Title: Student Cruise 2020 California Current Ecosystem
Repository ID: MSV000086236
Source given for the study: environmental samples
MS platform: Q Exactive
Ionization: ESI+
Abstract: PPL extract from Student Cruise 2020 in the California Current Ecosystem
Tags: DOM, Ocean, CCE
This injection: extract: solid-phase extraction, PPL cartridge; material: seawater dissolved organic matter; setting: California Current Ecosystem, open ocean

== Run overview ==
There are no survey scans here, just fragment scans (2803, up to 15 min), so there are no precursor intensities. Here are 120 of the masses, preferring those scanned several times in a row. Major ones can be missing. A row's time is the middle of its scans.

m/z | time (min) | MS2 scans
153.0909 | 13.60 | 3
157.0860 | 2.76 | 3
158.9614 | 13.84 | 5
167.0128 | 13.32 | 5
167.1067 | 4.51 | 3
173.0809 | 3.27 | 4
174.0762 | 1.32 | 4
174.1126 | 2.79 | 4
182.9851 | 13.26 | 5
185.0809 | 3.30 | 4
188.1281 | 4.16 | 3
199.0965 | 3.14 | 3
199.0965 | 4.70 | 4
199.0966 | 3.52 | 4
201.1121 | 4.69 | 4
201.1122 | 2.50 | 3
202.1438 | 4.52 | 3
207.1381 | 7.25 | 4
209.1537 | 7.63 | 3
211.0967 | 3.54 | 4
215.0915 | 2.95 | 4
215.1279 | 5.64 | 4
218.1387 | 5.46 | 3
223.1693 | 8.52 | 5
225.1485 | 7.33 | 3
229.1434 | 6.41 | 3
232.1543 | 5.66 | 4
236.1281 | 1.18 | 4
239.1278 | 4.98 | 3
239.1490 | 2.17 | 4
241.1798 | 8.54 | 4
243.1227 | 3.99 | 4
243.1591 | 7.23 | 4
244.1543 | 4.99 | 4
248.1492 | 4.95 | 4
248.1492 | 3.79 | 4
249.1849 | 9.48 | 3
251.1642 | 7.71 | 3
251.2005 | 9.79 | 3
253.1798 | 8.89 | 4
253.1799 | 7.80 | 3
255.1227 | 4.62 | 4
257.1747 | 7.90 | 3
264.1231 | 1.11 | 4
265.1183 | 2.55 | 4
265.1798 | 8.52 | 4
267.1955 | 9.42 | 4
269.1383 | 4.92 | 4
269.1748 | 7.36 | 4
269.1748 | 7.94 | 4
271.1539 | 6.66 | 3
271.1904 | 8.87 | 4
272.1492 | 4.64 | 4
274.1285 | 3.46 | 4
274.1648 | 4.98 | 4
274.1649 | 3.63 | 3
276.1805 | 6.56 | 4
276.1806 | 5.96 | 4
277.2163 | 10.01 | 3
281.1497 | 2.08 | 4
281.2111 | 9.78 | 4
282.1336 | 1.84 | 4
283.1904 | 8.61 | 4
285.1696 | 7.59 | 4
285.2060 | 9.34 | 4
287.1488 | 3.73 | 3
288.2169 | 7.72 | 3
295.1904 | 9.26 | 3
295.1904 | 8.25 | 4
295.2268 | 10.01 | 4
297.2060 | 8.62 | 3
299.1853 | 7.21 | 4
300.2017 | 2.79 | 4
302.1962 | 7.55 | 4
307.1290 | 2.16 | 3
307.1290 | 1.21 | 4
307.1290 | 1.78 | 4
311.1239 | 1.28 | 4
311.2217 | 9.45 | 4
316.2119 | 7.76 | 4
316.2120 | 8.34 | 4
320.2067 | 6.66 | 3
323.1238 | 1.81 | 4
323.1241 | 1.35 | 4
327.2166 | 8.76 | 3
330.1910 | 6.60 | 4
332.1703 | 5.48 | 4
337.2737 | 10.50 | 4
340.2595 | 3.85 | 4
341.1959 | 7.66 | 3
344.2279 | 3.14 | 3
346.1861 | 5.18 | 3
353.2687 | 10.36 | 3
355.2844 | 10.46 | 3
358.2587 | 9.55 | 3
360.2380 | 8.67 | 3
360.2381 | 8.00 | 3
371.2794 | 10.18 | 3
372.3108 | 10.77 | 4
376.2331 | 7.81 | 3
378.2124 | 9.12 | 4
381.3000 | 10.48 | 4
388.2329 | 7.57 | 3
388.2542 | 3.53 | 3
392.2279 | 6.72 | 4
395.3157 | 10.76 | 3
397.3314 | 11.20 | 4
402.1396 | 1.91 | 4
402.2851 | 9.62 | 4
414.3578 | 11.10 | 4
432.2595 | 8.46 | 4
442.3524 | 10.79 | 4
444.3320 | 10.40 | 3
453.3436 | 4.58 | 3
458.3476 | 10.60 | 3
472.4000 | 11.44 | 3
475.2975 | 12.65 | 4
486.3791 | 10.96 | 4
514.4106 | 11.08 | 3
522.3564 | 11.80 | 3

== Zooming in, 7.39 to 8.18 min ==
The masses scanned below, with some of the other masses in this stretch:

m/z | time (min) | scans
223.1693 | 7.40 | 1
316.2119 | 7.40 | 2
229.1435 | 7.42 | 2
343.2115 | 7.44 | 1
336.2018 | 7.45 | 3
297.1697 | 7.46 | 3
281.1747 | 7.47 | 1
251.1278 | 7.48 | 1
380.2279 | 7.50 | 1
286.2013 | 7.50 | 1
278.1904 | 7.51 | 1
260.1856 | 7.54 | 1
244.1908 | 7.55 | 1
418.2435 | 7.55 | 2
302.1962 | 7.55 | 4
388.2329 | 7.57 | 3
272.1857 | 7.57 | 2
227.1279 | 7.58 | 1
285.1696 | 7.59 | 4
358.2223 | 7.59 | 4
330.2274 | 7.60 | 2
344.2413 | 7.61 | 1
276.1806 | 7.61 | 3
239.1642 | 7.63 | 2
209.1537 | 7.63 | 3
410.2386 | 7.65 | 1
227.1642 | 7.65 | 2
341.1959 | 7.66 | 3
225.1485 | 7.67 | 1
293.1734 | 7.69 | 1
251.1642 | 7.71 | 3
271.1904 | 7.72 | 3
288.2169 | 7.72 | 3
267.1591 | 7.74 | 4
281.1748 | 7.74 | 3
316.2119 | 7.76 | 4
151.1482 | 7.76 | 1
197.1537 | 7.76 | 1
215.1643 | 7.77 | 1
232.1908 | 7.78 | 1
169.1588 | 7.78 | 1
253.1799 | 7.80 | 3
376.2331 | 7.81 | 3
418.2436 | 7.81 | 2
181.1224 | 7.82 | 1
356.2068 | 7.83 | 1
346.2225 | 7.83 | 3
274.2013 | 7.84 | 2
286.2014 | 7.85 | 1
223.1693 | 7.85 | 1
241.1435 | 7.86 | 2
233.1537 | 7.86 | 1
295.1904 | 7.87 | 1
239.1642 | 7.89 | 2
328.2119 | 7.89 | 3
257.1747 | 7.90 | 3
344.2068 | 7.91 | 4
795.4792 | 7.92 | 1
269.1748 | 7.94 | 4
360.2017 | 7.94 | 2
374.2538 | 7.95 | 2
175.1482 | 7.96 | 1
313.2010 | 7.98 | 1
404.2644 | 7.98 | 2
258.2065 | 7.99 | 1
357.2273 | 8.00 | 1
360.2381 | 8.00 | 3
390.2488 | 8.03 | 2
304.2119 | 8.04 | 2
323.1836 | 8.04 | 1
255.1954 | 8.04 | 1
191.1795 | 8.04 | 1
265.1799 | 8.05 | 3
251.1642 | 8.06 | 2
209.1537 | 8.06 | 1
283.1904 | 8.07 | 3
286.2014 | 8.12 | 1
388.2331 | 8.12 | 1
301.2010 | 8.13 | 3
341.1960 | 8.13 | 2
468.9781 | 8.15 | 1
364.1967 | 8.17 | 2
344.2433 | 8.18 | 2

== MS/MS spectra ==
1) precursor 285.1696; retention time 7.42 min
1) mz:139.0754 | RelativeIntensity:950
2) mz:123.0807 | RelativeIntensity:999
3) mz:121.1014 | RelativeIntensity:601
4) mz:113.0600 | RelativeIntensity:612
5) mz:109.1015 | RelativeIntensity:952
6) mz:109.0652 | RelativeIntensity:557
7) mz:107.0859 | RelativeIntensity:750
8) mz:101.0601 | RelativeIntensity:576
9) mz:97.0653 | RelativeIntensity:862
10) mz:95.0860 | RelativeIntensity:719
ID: Ion formula C15H25O5+; adduct and structure open. Estimated probability 1.00.
Peaks:
- 113.0600 C6H9O2+
- 109.1015 C8H13+
- 109.0652 C7H9O+
- 107.0859 C8H11+
- 101.0601 C5H9O2+
- 97.0653 C6H9O+
- 95.0860 C7H11+

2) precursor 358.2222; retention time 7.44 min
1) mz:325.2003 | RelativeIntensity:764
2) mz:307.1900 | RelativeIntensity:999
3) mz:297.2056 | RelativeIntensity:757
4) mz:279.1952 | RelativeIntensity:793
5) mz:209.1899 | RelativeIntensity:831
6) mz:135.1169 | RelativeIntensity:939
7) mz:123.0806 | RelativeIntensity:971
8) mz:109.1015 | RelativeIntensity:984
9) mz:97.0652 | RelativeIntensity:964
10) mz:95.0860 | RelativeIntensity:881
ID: Best ion formula, uncertain: C18H32NO6+. Estimated probability 0.78.
Peaks:
- 209.1899 C14H25O+
- 109.1015 C8H13+
- 97.0652 C6H9O+
- 95.0860 C7H11+

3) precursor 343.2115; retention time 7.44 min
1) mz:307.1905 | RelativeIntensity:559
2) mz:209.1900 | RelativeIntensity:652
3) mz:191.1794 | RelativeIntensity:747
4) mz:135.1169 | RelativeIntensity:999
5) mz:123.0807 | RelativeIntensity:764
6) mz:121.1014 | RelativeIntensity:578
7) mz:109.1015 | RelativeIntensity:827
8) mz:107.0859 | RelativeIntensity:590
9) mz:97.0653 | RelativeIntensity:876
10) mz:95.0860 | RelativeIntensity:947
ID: Best ion formula, uncertain: C18H31O6+. Estimated probability 0.72.
Peaks:
- 307.1905 C18H27O4+ (loss of 2 H2O)
- 209.1900 C14H25O+
- 191.1794 C14H23+
- 109.1015 C8H13+
- 107.0859 C8H11+
- 97.0653 C6H9O+
- 95.0860 C7H11+

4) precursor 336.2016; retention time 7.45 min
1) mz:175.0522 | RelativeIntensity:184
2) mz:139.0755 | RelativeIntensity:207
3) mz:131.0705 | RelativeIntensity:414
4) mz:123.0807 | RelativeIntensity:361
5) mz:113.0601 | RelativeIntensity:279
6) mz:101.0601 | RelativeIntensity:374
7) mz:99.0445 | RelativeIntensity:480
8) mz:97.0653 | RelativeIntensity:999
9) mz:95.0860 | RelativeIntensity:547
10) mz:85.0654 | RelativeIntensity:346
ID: Likely formula C15H26O7 ([M+NH4]+, ion C15H30NO7+). Estimated probability 0.77.
Peaks:
- 131.0705 C6H11O3+
- 113.0601 C6H9O2+
- 101.0601 C5H9O2+
- 99.0445 C5H7O2+
- 97.0653 C6H9O+
- 95.0860 C7H11+
- 85.0654 C5H9O+

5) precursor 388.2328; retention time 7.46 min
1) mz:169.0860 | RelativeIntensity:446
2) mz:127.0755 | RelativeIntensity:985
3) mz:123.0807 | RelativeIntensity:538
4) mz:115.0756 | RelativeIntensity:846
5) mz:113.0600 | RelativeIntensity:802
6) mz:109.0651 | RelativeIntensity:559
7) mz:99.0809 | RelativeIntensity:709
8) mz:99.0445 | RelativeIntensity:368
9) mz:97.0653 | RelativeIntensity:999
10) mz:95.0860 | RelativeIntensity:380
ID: Likely formula C19H30O7 ([M+NH4]+, ion C19H34NO7+). Estimated probability 0.93.
Peaks:
- 169.0860 C9H13O3+
- 127.0755 C7H11O2+
- 115.0756 C6H11O2+
- 113.0600 C6H9O2+
- 109.0651 C7H9O+
- 99.0809 C6H11O+
- 99.0445 C5H7O2+
- 97.0653 C6H9O+
- 95.0860 C7H11+

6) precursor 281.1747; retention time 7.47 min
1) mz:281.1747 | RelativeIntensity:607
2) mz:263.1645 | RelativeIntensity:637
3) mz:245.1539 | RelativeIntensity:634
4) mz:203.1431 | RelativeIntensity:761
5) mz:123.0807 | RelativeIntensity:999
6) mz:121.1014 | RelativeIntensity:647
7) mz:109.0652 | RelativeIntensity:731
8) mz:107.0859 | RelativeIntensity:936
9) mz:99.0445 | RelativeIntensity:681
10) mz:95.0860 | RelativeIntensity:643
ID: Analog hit: 5-hydroxyculmorin | CC1(C)C(O)CCC2(C)C3C(O)CC2(C)C(O)C31 | [M+H-H2O]+ | delta +43.9898 | +CO2. (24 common, 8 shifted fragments) That gives C16H25O4+. The formula is firmer than the structure.
Peaks:
- 281.1747 precursor
- 263.1645 C16H23O3+ (loss of H2O)
- 245.1539 C16H21O2+ (loss of 2 H2O)
- 109.0652 C7H9O+
- 107.0859 C8H11+
- 95.0860 C7H11+

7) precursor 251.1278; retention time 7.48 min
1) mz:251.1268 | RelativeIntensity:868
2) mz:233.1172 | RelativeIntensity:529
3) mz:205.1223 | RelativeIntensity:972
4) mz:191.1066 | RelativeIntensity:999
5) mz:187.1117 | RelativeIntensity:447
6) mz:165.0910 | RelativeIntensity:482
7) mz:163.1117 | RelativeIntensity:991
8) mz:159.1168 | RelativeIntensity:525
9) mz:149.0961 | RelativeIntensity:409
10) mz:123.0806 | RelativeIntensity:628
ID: Precursor loses H2O to 233.1172, CH2O2 to 205.1223, C2H4O2 to 191.1066, CH2O2 + H2O to 187.1117. Low-mass fragments fit 149.0961 C10H13O+.

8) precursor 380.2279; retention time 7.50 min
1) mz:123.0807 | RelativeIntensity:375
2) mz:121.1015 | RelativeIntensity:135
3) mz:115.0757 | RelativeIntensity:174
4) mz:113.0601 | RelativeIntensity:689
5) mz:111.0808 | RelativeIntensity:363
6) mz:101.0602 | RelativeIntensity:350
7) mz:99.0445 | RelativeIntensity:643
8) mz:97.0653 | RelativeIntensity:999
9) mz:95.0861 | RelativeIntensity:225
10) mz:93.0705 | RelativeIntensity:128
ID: Likely formula C17H30O8 ([M+NH4]+, ion C17H34NO8+). Estimated probability 0.92.
Peaks:
- 115.0757 C6H11O2+
- 113.0601 C6H9O2+
- 111.0808 C7H11O+
- 101.0602 C5H9O2+
- 99.0445 C5H7O2+
- 97.0653 C6H9O+
- 95.0861 C7H11+
- 93.0705 C7H9+

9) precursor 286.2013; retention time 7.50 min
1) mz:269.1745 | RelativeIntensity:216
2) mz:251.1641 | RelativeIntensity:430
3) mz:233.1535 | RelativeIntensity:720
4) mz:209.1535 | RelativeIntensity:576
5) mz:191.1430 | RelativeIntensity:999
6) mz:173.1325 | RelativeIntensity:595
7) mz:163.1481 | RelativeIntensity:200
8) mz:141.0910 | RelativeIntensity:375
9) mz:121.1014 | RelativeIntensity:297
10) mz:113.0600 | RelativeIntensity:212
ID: Likely formula C15H24O4 ([M+NH4]+, ion C15H28NO4+). Estimated probability 0.99.
Peaks:
- 251.1641 C15H23O3+ (loss of H2O + NH3)
- 233.1535 C15H21O2+ (loss of 2 H2O + NH3)
- 209.1535 C13H21O2+ (loss of C2H7NO2)
- 191.1430 C13H19O+
- 173.1325 C13H17+
- 163.1481 C12H19+
- 141.0910 C8H13O2+
- 113.0600 C6H9O2+

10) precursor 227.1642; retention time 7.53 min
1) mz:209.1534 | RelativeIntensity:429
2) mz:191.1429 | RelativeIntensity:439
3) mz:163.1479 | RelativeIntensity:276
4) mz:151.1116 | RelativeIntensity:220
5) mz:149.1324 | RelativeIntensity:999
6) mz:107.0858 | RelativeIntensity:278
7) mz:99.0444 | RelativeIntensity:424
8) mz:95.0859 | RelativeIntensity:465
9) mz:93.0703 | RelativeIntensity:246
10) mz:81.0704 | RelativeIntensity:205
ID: Likely formula C13H22O3 ([M+H]+, ion C13H23O3+). Estimated probability 0.86.
Chance of each structure for C13H22O3 [M+H]+:
- 20% tridecane-2,7,12-trione, CC(=O)CCCCC(=O)CCCCC(C)=O
- 80% not listed
Peaks:
- 209.1534 C13H21O2+ (loss of H2O)
- 191.1429 C13H19O+ (loss of 2 H2O)
- 163.1479 C12H19+ (loss of CH2O2 + H2O)
- 151.1116 C10H15O+ (loss of C3H8O2)
- 149.1324 C11H17+ (loss of C2H6O3)
- 107.0858 C8H11+
- 99.0444 C5H7O2+
- 95.0859 C7H11+
- 93.0703 C7H9+
- 81.0704 C6H9+

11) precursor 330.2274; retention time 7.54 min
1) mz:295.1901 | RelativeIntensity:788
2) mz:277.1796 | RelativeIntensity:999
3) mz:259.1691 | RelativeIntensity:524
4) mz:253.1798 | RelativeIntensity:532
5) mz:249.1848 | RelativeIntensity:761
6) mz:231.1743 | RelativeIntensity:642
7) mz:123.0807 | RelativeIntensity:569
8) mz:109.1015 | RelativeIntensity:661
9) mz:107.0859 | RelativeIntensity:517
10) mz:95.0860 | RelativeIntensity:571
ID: Likely formula C17H28O5 ([M+NH4]+, ion C17H32NO5+). Estimated probability 0.96.
Peaks:
- 259.1691 C17H23O2+
- 253.1798 C15H25O3+ (loss of C2H7NO2)
- 249.1848 C16H25O2+
- 231.1743 C16H23O+
- 109.1015 C8H13+
- 107.0859 C8H11+
- 95.0860 C7H11+

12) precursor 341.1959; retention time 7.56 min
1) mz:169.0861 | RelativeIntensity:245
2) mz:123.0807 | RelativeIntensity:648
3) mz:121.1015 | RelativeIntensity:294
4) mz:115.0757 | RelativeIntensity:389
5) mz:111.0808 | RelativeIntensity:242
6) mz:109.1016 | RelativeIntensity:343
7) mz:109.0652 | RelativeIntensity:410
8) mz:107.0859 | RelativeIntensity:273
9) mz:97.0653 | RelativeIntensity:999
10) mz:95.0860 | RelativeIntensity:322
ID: Best ion formula, uncertain: C18H29O6+. Estimated probability 0.80.
Peaks:
- 169.0861 C9H13O3+
- 115.0757 C6H11O2+
- 111.0808 C7H11O+
- 109.1016 C8H13+
- 109.0652 C7H9O+
- 107.0859 C8H11+
- 97.0653 C6H9O+
- 95.0860 C7H11+

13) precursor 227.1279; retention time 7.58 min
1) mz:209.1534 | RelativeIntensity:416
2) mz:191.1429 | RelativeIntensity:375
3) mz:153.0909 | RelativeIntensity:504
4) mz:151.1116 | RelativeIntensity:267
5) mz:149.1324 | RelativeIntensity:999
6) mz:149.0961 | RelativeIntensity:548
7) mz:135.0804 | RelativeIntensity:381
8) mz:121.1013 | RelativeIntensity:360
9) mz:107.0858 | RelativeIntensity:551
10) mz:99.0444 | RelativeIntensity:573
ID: Likely formula C12H18O4 ([M+H]+, ion C12H19O4+). Estimated probability 0.80.
Peaks:
- 153.0909 C9H13O2+ (loss of C3H6O2)
- 151.1116 C10H15O+ (loss of C2H4O3)
- 149.1324 C11H17+ (loss of CH2O4)
- 149.0961 C10H13O+ (loss of C2H6O3)
- 135.0804 C9H11O+ (loss of C3H8O3)
- 107.0858 C8H11+
- 99.0444 C5H7O2+

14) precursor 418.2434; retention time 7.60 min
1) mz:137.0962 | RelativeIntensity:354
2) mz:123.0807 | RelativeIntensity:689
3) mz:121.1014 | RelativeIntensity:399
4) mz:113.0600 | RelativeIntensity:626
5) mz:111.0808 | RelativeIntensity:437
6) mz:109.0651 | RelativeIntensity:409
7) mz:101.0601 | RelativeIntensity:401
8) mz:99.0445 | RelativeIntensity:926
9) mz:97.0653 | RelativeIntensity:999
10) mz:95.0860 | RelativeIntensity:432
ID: Best ion formula, uncertain: C20H36NO8+. Estimated probability 0.80.
Peaks:
- 113.0600 C6H9O2+
- 111.0808 C7H11O+
- 109.0651 C7H9O+
- 101.0601 C5H9O2+
- 99.0445 C5H7O2+
- 97.0653 C6H9O+
- 95.0860 C7H11+

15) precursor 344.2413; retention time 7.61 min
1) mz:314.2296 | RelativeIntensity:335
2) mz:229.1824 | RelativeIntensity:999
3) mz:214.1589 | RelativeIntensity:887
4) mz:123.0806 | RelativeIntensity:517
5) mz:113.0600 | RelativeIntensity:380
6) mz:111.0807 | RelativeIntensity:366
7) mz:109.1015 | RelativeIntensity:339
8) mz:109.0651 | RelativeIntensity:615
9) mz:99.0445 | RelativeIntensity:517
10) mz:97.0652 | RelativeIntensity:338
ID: Low-mass fragments fit 113.0600 C6H9O2+, 111.0807 C7H11O+, 109.1015 C8H13+, 109.0651 C7H9O+, 99.0445 C5H7O2+, 97.0652 C6H9O+.

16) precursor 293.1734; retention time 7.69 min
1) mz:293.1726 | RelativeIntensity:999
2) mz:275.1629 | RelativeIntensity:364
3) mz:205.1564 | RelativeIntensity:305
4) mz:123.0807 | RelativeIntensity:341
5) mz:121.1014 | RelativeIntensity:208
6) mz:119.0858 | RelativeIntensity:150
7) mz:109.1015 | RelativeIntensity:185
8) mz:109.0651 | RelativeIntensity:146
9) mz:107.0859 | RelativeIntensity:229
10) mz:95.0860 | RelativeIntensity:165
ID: Precursor loses H2O to 275.1629. Low-mass fragments fit 119.0858 C9H11+, 109.1015 C8H13+, 109.0651 C7H9O+, 107.0859 C8H11+, 95.0860 C7H11+.

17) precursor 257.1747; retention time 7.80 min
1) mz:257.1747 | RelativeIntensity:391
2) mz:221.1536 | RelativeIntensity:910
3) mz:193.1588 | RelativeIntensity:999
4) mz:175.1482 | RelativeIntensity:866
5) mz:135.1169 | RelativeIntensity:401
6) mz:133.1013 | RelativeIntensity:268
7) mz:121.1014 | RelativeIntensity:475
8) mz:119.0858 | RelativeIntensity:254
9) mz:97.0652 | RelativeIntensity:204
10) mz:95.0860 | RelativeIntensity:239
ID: Tentatively the lipid FA 14:2;O2 (C14H24O4, [M+H]+). Estimated probability 0.64.
Peaks:
- 257.1747 precursor
- 221.1536 C14H21O2+ (loss of 2 H2O)
- 193.1588 C13H21O+ (loss of CH2O2 + H2O)
- 175.1482 C13H19+
- 119.0858 C9H11+
- 97.0652 C6H9O+
- 95.0860 C7H11+

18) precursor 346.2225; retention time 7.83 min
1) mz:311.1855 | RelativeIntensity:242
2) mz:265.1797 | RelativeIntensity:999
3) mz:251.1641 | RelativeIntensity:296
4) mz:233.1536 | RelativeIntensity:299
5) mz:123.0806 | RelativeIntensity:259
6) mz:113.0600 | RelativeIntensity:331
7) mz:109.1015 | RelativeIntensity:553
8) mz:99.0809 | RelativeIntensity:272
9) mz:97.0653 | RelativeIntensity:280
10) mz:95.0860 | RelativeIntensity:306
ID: Likely formula C17H28O6 ([M+NH4]+, ion C17H32NO6+). Estimated probability 0.96.
Peaks:
- 311.1855 C17H27O5+ (loss of H2O + NH3)
- 265.1797 C16H25O3+
- 251.1641 C15H23O3+
- 233.1536 C15H21O2+
- 113.0600 C6H9O2+
- 109.1015 C8H13+
- 99.0809 C6H11O+
- 97.0653 C6H9O+
- 95.0860 C7H11+

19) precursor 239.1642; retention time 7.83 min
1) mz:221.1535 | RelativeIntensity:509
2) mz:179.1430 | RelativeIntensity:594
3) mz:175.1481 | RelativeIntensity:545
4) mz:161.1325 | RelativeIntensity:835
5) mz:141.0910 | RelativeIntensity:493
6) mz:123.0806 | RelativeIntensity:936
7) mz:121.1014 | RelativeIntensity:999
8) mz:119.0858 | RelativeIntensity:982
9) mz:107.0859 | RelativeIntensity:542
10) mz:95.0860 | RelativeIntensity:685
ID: Elutes with scan 17, and the two masses fit one molecule, C14H24O4, as [M+H]+ there and [M+H-H2O]+ here. That would make the ion C14H23O3+.
Peaks:
- 221.1535 C14H21O2+ (loss of H2O)
- 179.1430 C12H19O+ (loss of C2H4O2)
- 175.1481 C13H19+ (loss of CH2O2 + H2O)
- 161.1325 C12H17+ (loss of C2H6O3)
- 141.0910 C8H13O2+ (loss of C6H10O)
- 119.0858 C9H11+
- 107.0859 C8H11+
- 95.0860 C7H11+

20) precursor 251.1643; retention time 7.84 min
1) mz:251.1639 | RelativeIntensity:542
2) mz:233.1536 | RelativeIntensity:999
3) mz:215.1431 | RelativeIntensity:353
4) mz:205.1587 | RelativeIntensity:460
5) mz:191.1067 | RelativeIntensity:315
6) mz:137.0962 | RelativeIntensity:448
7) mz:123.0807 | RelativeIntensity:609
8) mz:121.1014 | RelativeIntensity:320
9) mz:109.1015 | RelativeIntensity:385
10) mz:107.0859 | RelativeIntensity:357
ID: Ion formula C15H23O3+; adduct and structure open. Estimated probability 1.00.
Peaks:
- 251.1639 precursor
- 233.1536 C15H21O2+ (loss of H2O)
- 215.1431 C15H19O+ (loss of 2 H2O)
- 205.1587 C14H21O+ (loss of CH2O2)
- 191.1067 C12H15O2+ (loss of C3H8O)
- 109.1015 C8H13+
- 107.0859 C8H11+

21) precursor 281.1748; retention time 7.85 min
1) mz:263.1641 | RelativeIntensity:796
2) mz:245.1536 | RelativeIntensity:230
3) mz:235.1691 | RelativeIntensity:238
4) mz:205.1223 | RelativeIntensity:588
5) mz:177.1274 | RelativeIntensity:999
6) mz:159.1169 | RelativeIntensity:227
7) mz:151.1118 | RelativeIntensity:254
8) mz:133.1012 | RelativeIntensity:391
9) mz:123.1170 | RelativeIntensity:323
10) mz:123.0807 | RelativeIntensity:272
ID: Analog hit: Dihydroartemisinin | CC1CCC2C(C)C(O)OC3OC4(C)CCC1C32OO4 | [M+H-H2O]+ | delta +14.0157 | +CH2. (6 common, 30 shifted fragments) Ion formula C16H25O4+. Treat the relationship as a lead only.
Peaks:
- 263.1641 C16H23O3+ (loss of H2O)
- 245.1536 C16H21O2+ (loss of 2 H2O)
- 235.1691 C15H23O2+ (loss of CH2O2)
- 205.1223 C13H17O2+ (loss of C3H8O2)
- 177.1274 C12H17O+
- 159.1169 C12H15+

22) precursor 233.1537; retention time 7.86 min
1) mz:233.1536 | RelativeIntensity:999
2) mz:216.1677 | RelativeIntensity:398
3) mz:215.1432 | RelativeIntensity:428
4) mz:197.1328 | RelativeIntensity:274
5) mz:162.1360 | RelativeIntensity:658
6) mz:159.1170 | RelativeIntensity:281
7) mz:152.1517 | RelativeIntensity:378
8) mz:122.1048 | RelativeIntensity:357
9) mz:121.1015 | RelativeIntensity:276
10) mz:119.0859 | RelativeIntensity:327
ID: Ion formula C15H21O2+; adduct and structure open. Estimated probability 1.00.
Peaks:
- 233.1536 precursor
- 215.1432 C15H19O+ (loss of H2O)
- 197.1328 C15H17+ (loss of 2 H2O)
- 159.1170 C12H15+ (loss of C3H6O2)
- 119.0859 C9H11+

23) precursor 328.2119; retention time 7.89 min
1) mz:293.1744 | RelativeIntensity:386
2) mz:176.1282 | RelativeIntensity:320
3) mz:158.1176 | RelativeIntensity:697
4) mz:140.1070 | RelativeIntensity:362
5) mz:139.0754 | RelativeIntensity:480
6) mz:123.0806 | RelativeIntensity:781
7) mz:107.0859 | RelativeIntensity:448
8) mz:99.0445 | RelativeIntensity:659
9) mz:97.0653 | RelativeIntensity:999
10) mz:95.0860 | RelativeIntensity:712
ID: Ion formula C17H30NO5+; adduct and structure open. Estimated probability 0.97.
Peaks:
- 176.1282 C8H18NO3+
- 158.1176 C8H16NO2+
- 107.0859 C8H11+
- 99.0445 C5H7O2+
- 97.0653 C6H9O+
- 95.0860 C7H11+

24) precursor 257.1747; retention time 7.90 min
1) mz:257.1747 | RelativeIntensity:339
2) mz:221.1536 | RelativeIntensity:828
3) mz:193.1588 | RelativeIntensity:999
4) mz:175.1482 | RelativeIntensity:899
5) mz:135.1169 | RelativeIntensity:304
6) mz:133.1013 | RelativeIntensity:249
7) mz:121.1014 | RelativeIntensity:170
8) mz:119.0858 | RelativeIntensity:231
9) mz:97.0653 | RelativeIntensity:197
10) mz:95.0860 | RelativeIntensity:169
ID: Ion formula C14H25O4+; adduct and structure open. Estimated probability 1.00. Class: Fatty Acyls.
Peaks:
- 257.1747 precursor
- 221.1536 C14H21O2+ (loss of 2 H2O)
- 193.1588 C13H21O+ (loss of CH2O2 + H2O)
- 175.1482 C13H19+
- 119.0858 C9H11+
- 97.0653 C6H9O+
- 95.0860 C7H11+

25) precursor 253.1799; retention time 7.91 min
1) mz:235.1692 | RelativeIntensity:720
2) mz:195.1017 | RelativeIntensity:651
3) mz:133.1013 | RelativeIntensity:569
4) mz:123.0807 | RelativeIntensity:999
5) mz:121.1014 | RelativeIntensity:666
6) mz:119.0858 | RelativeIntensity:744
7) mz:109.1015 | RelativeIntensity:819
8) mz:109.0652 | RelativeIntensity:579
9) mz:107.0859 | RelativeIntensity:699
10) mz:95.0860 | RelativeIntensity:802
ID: Likely formula C15H24O3 ([M+H]+, ion C15H25O3+). Estimated probability 0.74.
Peaks:
- 235.1692 C15H23O2+ (loss of H2O)
- 195.1017 C11H15O3+ (loss of C4H10)
- 119.0858 C9H11+
- 109.1015 C8H13+
- 109.0652 C7H9O+
- 107.0859 C8H11+
- 95.0860 C7H11+

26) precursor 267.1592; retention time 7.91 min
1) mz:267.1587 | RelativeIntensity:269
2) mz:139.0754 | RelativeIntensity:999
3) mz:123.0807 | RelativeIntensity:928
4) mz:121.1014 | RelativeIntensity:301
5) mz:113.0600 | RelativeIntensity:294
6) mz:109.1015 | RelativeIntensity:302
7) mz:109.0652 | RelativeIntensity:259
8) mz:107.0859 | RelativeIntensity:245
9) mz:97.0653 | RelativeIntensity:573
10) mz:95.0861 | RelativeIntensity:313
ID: Ion formula C15H23O4+; adduct and structure open. Estimated probability 1.00.
Peaks:
- 267.1587 precursor
- 113.0600 C6H9O2+
- 109.1015 C8H13+
- 109.0652 C7H9O+
- 107.0859 C8H11+
- 97.0653 C6H9O+
- 95.0861 C7H11+

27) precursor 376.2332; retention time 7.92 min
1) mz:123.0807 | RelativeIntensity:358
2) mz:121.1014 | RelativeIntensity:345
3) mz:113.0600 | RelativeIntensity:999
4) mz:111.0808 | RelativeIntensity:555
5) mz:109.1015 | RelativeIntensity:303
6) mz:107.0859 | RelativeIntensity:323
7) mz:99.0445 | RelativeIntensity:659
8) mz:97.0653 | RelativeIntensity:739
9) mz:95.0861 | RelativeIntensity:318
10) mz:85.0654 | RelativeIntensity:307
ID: Likely formula C18H30O7 ([M+NH4]+, ion C18H34NO7+). Estimated probability 0.91.
Peaks:
- 113.0600 C6H9O2+
- 111.0808 C7H11O+
- 109.1015 C8H13+
- 107.0859 C8H11+
- 99.0445 C5H7O2+
- 97.0653 C6H9O+
- 95.0861 C7H11+
- 85.0654 C5H9O+

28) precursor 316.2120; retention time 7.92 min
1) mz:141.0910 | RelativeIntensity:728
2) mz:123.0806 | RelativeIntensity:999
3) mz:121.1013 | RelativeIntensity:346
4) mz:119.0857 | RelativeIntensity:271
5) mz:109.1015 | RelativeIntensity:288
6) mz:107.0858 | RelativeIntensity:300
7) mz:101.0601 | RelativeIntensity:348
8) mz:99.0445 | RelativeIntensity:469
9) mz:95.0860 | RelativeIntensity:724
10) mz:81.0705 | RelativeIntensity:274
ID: Ion formula C16H30NO5+; adduct and structure open. Estimated probability 1.00.
Peaks:
- 141.0910 C8H13O2+
- 119.0857 C9H11+
- 109.1015 C8H13+
- 107.0858 C8H11+
- 101.0601 C5H9O2+
- 99.0445 C5H7O2+
- 95.0860 C7H11+
- 81.0705 C6H9+

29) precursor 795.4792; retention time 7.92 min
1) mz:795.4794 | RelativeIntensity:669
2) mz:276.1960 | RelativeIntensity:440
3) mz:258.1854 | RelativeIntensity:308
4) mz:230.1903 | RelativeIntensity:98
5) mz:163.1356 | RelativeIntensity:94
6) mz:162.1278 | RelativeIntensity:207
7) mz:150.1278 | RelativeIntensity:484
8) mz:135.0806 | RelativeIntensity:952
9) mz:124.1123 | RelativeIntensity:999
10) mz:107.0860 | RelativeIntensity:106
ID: Low-mass fragments fit 162.1278 C11H16N+, 150.1278 C10H16N+, 135.0806 C9H11O+, 124.1123 C8H14N+, 107.0860 C8H11+.

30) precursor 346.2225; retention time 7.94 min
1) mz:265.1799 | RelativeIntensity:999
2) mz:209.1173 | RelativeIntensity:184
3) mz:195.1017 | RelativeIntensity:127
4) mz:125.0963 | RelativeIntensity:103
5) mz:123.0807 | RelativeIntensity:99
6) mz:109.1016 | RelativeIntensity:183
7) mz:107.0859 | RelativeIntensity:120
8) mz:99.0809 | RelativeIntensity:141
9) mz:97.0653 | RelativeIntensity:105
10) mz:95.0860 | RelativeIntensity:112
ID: Likely formula C17H28O6 ([M+NH4]+, ion C17H32NO6+). Estimated probability 0.91.
Peaks:
- 265.1799 C16H25O3+
- 109.1016 C8H13+
- 107.0859 C8H11+
- 99.0809 C6H11O+
- 97.0653 C6H9O+
- 95.0860 C7H11+

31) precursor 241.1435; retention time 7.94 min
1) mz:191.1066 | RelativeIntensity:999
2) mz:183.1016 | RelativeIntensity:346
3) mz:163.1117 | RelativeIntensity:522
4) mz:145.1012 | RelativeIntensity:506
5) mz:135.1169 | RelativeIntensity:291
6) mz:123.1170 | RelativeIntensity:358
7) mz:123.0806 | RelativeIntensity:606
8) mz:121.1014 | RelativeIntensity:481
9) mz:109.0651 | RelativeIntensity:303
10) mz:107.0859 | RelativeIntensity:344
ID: Likely formula C13H20O4 ([M+H]+, ion C13H21O4+). Estimated probability 0.87.
Peaks:
- 191.1066 C12H15O2+
- 183.1016 C10H15O3+ (loss of C3H6O)
- 163.1117 C11H15O+ (loss of C2H6O3)
- 145.1012 C11H13+
- 109.0651 C7H9O+
- 107.0859 C8H11+

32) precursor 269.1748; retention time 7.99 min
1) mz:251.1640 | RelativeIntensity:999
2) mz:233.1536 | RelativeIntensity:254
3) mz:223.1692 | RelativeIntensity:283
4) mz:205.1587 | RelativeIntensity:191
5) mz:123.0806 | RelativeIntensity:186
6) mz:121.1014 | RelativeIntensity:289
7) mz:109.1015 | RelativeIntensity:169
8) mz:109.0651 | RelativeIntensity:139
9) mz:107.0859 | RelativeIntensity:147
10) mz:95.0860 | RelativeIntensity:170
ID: Level 3: related to the [M+H]+ ion of Valerenic acid, CC(=CC1CCC(C)C2CCC(C)=C12)C(=O)O, with +H2O2 (+34.0055 Da). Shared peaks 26, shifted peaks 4. Formula C15H24O4, [M+H]+. The scaffold is a hypothesis.
Peaks:
- 251.1640 C15H23O3+ (loss of H2O)
- 233.1536 C15H21O2+ (loss of 2 H2O)
- 223.1692 C14H23O2+ (loss of CH2O2)
- 109.1015 C8H13+
- 109.0651 C7H9O+
- 107.0859 C8H11+
- 95.0860 C7H11+

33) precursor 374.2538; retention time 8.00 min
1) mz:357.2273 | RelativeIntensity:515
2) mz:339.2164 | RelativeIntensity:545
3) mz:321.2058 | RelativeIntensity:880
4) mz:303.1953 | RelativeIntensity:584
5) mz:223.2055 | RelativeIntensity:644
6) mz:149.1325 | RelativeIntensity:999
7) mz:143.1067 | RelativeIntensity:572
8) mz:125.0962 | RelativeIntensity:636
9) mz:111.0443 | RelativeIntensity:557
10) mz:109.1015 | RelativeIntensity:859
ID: Likely formula C19H32O6 ([M+NH4]+, ion C19H36NO6+). Estimated probability 0.99.
Peaks:
- 357.2273 C19H33O6+ (loss of NH3)
- 303.1953 C19H27O3+
- 223.2055 C15H27O+
- 149.1325 C11H17+
- 143.1067 C8H15O2+
- 111.0443 C6H7O2+
- 109.1015 C8H13+

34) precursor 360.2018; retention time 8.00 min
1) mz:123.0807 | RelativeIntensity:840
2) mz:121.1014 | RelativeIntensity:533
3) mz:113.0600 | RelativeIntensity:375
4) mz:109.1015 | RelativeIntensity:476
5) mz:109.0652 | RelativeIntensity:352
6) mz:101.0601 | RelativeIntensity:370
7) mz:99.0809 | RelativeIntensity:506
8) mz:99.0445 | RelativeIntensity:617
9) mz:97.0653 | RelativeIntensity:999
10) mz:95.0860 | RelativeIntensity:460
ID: Likely formula C17H26O7 ([M+NH4]+, ion C17H30NO7+). Estimated probability 0.76.
Peaks:
- 113.0600 C6H9O2+
- 109.1015 C8H13+
- 109.0652 C7H9O+
- 101.0601 C5H9O2+
- 99.0809 C6H11O+
- 99.0445 C5H7O2+
- 97.0653 C6H9O+
- 95.0860 C7H11+

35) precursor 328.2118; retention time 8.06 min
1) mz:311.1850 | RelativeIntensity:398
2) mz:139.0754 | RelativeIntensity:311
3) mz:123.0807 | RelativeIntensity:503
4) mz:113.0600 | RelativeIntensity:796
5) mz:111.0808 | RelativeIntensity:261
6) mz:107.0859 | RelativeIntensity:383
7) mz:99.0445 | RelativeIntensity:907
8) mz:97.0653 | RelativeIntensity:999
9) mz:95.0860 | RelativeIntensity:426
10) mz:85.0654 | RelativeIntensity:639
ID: Ion formula C17H30NO5+; adduct and structure open. This scan alone may not settle the call. Estimated probability 0.95.
Peaks:
- 113.0600 C6H9O2+
- 111.0808 C7H11O+
- 107.0859 C8H11+
- 99.0445 C5H7O2+
- 97.0653 C6H9O+
- 95.0860 C7H11+
- 85.0654 C5H9O+

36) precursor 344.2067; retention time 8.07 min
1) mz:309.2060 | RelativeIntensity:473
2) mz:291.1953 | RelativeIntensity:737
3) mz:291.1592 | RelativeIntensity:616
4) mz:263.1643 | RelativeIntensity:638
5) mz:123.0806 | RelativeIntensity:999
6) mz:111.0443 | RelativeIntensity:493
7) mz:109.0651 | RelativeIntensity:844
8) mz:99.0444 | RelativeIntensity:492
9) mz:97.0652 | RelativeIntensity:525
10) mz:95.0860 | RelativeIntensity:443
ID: Likely formula C17H26O6 ([M+NH4]+, ion C17H30NO6+). Estimated probability 0.85.
Peaks:
- 291.1592 C17H23O4+ (loss of 2 H2O + NH3)
- 263.1643 C16H23O3+
- 111.0443 C6H7O2+
- 109.0651 C7H9O+
- 99.0444 C5H7O2+
- 97.0652 C6H9O+
- 95.0860 C7H11+

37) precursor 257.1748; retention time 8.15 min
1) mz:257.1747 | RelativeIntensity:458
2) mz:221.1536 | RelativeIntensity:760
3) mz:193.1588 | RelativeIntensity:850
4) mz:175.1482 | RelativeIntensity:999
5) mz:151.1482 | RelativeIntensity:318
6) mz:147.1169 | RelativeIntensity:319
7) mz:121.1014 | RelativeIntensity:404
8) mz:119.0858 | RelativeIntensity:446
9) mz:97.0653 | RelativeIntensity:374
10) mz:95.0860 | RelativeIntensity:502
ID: Likely formula C14H24O4 ([M+H]+, ion C14H25O4+). Estimated probability 0.88.
Peaks:
- 257.1747 precursor
- 221.1536 C14H21O2+ (loss of 2 H2O)
- 193.1588 C13H21O+ (loss of CH2O2 + H2O)
- 175.1482 C13H19+
- 151.1482 C11H19+
- 119.0858 C9H11+
- 97.0653 C6H9O+
- 95.0860 C7H11+

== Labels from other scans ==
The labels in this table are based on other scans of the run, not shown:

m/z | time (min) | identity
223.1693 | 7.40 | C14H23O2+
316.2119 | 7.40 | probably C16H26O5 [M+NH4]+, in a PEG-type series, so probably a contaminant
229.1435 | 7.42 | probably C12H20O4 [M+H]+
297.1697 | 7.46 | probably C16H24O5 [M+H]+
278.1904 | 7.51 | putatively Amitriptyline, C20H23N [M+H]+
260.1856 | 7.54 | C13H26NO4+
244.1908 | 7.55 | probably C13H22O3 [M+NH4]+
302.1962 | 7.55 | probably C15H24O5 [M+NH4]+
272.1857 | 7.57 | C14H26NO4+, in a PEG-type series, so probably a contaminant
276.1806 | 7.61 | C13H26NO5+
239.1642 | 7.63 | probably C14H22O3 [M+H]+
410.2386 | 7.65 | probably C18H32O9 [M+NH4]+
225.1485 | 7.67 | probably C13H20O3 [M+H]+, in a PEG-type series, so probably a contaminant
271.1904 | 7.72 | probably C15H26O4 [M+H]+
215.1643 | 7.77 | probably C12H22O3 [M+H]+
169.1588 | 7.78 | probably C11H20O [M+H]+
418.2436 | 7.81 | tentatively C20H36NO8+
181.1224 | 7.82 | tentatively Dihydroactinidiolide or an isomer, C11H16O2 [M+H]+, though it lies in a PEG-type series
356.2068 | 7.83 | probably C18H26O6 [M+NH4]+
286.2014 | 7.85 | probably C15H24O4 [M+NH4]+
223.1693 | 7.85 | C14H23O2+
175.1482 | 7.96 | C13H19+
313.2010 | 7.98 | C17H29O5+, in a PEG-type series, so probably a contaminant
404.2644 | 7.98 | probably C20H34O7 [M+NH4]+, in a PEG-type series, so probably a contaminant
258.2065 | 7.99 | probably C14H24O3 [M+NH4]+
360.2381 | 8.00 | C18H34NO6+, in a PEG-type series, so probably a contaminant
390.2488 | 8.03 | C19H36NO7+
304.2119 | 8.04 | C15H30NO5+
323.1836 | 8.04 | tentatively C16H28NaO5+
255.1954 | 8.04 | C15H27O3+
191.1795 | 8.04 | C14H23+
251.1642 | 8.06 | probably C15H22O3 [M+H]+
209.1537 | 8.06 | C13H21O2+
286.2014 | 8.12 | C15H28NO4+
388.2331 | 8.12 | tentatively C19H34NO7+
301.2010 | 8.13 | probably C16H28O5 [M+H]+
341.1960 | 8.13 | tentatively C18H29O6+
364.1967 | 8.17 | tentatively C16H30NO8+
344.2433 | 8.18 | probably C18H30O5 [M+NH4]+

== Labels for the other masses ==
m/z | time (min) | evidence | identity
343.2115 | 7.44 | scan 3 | tentatively C18H31O6+
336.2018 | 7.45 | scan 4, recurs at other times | probably C15H26O7 [M+NH4]+ (perhaps background, or a peak's tail)
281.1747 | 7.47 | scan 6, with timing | probably [M+H-H2O]+ of the molecule that gives 316.2119 (C16H26O5), in a PEG-type series, so probably a contaminant
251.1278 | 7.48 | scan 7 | not assigned
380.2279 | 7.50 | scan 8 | probably C17H30O8 [M+NH4]+
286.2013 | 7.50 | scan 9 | probably C15H24O4 [M+NH4]+
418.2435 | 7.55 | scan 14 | tentatively C20H36NO8+
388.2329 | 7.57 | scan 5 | probably C19H30O7 [M+NH4]+
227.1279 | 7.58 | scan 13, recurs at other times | probably C12H18O4 [M+H]+ (perhaps background, or a peak's tail)
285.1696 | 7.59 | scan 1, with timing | probably [M+H]+ of the molecule that gives 302.1962 (C15H24O5)
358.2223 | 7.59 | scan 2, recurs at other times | tentatively C18H32NO6+ (perhaps background, or a peak's tail)
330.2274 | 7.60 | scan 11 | probably C17H28O5 [M+NH4]+
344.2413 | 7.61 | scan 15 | not assigned
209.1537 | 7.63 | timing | probably [M+H-H2O]+ of the molecule that gives 227.1642 (C13H22O3)
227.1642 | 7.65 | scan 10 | probably C13H22O3 [M+H]+
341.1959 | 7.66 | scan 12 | tentatively C18H29O6+
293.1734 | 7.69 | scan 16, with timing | probably [M+Na]+ of the molecule that gives 271.1904 (C15H26O4)
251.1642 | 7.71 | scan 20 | C15H23O3+
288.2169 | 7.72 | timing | probably [M+NH4]+ of the molecule that gives 271.1904 (C15H26O4)
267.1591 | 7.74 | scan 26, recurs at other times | C15H23O4+ (perhaps background, or a peak's tail)
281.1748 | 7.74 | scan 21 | C16H25O4+
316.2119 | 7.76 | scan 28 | C16H30NO5+, in a PEG-type series, so probably a contaminant
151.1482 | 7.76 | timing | probably [M+H-H2O]+ of the molecule that gives 169.1588 (C11H20O)
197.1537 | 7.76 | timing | probably [M+H-H2O]+ of the molecule that gives 215.1643 (C12H22O3)
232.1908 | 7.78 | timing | probably [M+NH4]+ of the molecule that gives 215.1643 (C12H22O3)
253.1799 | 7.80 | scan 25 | probably C15H24O3 [M+H]+
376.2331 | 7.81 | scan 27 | probably C18H30O7 [M+NH4]+
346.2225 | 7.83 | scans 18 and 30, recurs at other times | probably C17H28O6 [M+NH4]+ (perhaps background, or a peak's tail)
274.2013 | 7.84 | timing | probably [M+NH4]+ of the molecule that gives 257.1747 (tentatively FA 14:2;O2)
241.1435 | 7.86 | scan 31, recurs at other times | probably C13H20O4 [M+H]+ (perhaps background, or a peak's tail)
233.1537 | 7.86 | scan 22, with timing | probably [M+H-2H2O]+ of the molecule that gives 269.1748 (C15H24O4), in a PEG-type series, so probably a contaminant
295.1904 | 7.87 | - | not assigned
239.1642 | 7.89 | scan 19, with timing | probably [M+H-H2O]+ of the molecule that gives 257.1747 (tentatively FA 14:2;O2)
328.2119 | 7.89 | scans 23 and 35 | C17H30NO5+
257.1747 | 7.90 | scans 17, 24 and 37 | tentatively FA 14:2;O2, C14H24O4 [M+H]+
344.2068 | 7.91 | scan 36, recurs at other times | probably C17H26O6 [M+NH4]+ (perhaps background, or a peak's tail)
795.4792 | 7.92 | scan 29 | not assigned
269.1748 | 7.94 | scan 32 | probably C15H24O4 [M+H]+, in a PEG-type series, so probably a contaminant
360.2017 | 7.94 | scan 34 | probably C17H26O7 [M+NH4]+
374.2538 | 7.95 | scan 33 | probably C19H32O6 [M+NH4]+
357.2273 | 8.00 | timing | probably [M+H]+ of the molecule that gives 374.2538 (C19H32O6)
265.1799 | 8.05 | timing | probably [M+H-2H2O]+ of the molecule that gives 301.2010 (C16H28O5)
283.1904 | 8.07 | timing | probably [M+H-H2O]+ of the molecule that gives 301.2010 (C16H28O5)
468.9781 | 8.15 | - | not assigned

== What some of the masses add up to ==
- At 7.40 min, 2 masses probably come from one molecule, C16H26O5, in a PEG-type series, so probably a contaminant: 316.2119 [M+NH4]+ and 281.1747 [M+H-H2O]+.
- At 7.55 min, 2 masses probably come from one molecule, C15H24O5: 302.1962 [M+NH4]+ and 285.1696 [M+H]+.
- At 7.65 min, 2 masses probably come from one molecule, C13H22O3: 227.1642 [M+H]+ and 209.1537 [M+H-H2O]+.
- At 7.72 min, 3 masses probably come from one molecule, C15H26O4: 271.1904 [M+H]+, 293.1734 [M+Na]+ and 288.2169 [M+NH4]+.
- At 7.77 min, 3 masses probably come from one molecule, C12H22O3: 215.1643 [M+H]+, 232.1908 [M+NH4]+ and 197.1537 [M+H-H2O]+.
- At 7.78 min, 2 masses probably come from one molecule, C11H20O: 169.1588 [M+H]+ and 151.1482 [M+H-H2O]+.
- At 7.90 min, 3 masses probably come from one molecule, tentatively FA 14:2;O2 (C14H24O4): 257.1747 [M+H]+, 274.2013 [M+NH4]+ and 239.1642 [M+H-H2O]+.
- At 7.94 min, 2 masses probably come from one molecule, C15H24O4, in a PEG-type series, so probably a contaminant: 269.1748 [M+H]+ and 233.1537 [M+H-2H2O]+.
- At 7.95 min, 2 masses probably come from one molecule, C19H32O6: 374.2538 [M+NH4]+ and 357.2273 [M+H]+.
- At 8.13 min, 3 masses probably come from one molecule, C16H28O5: 301.2010 [M+H]+, 283.1904 [M+H-H2O]+ and 265.1799 [M+H-2H2O]+.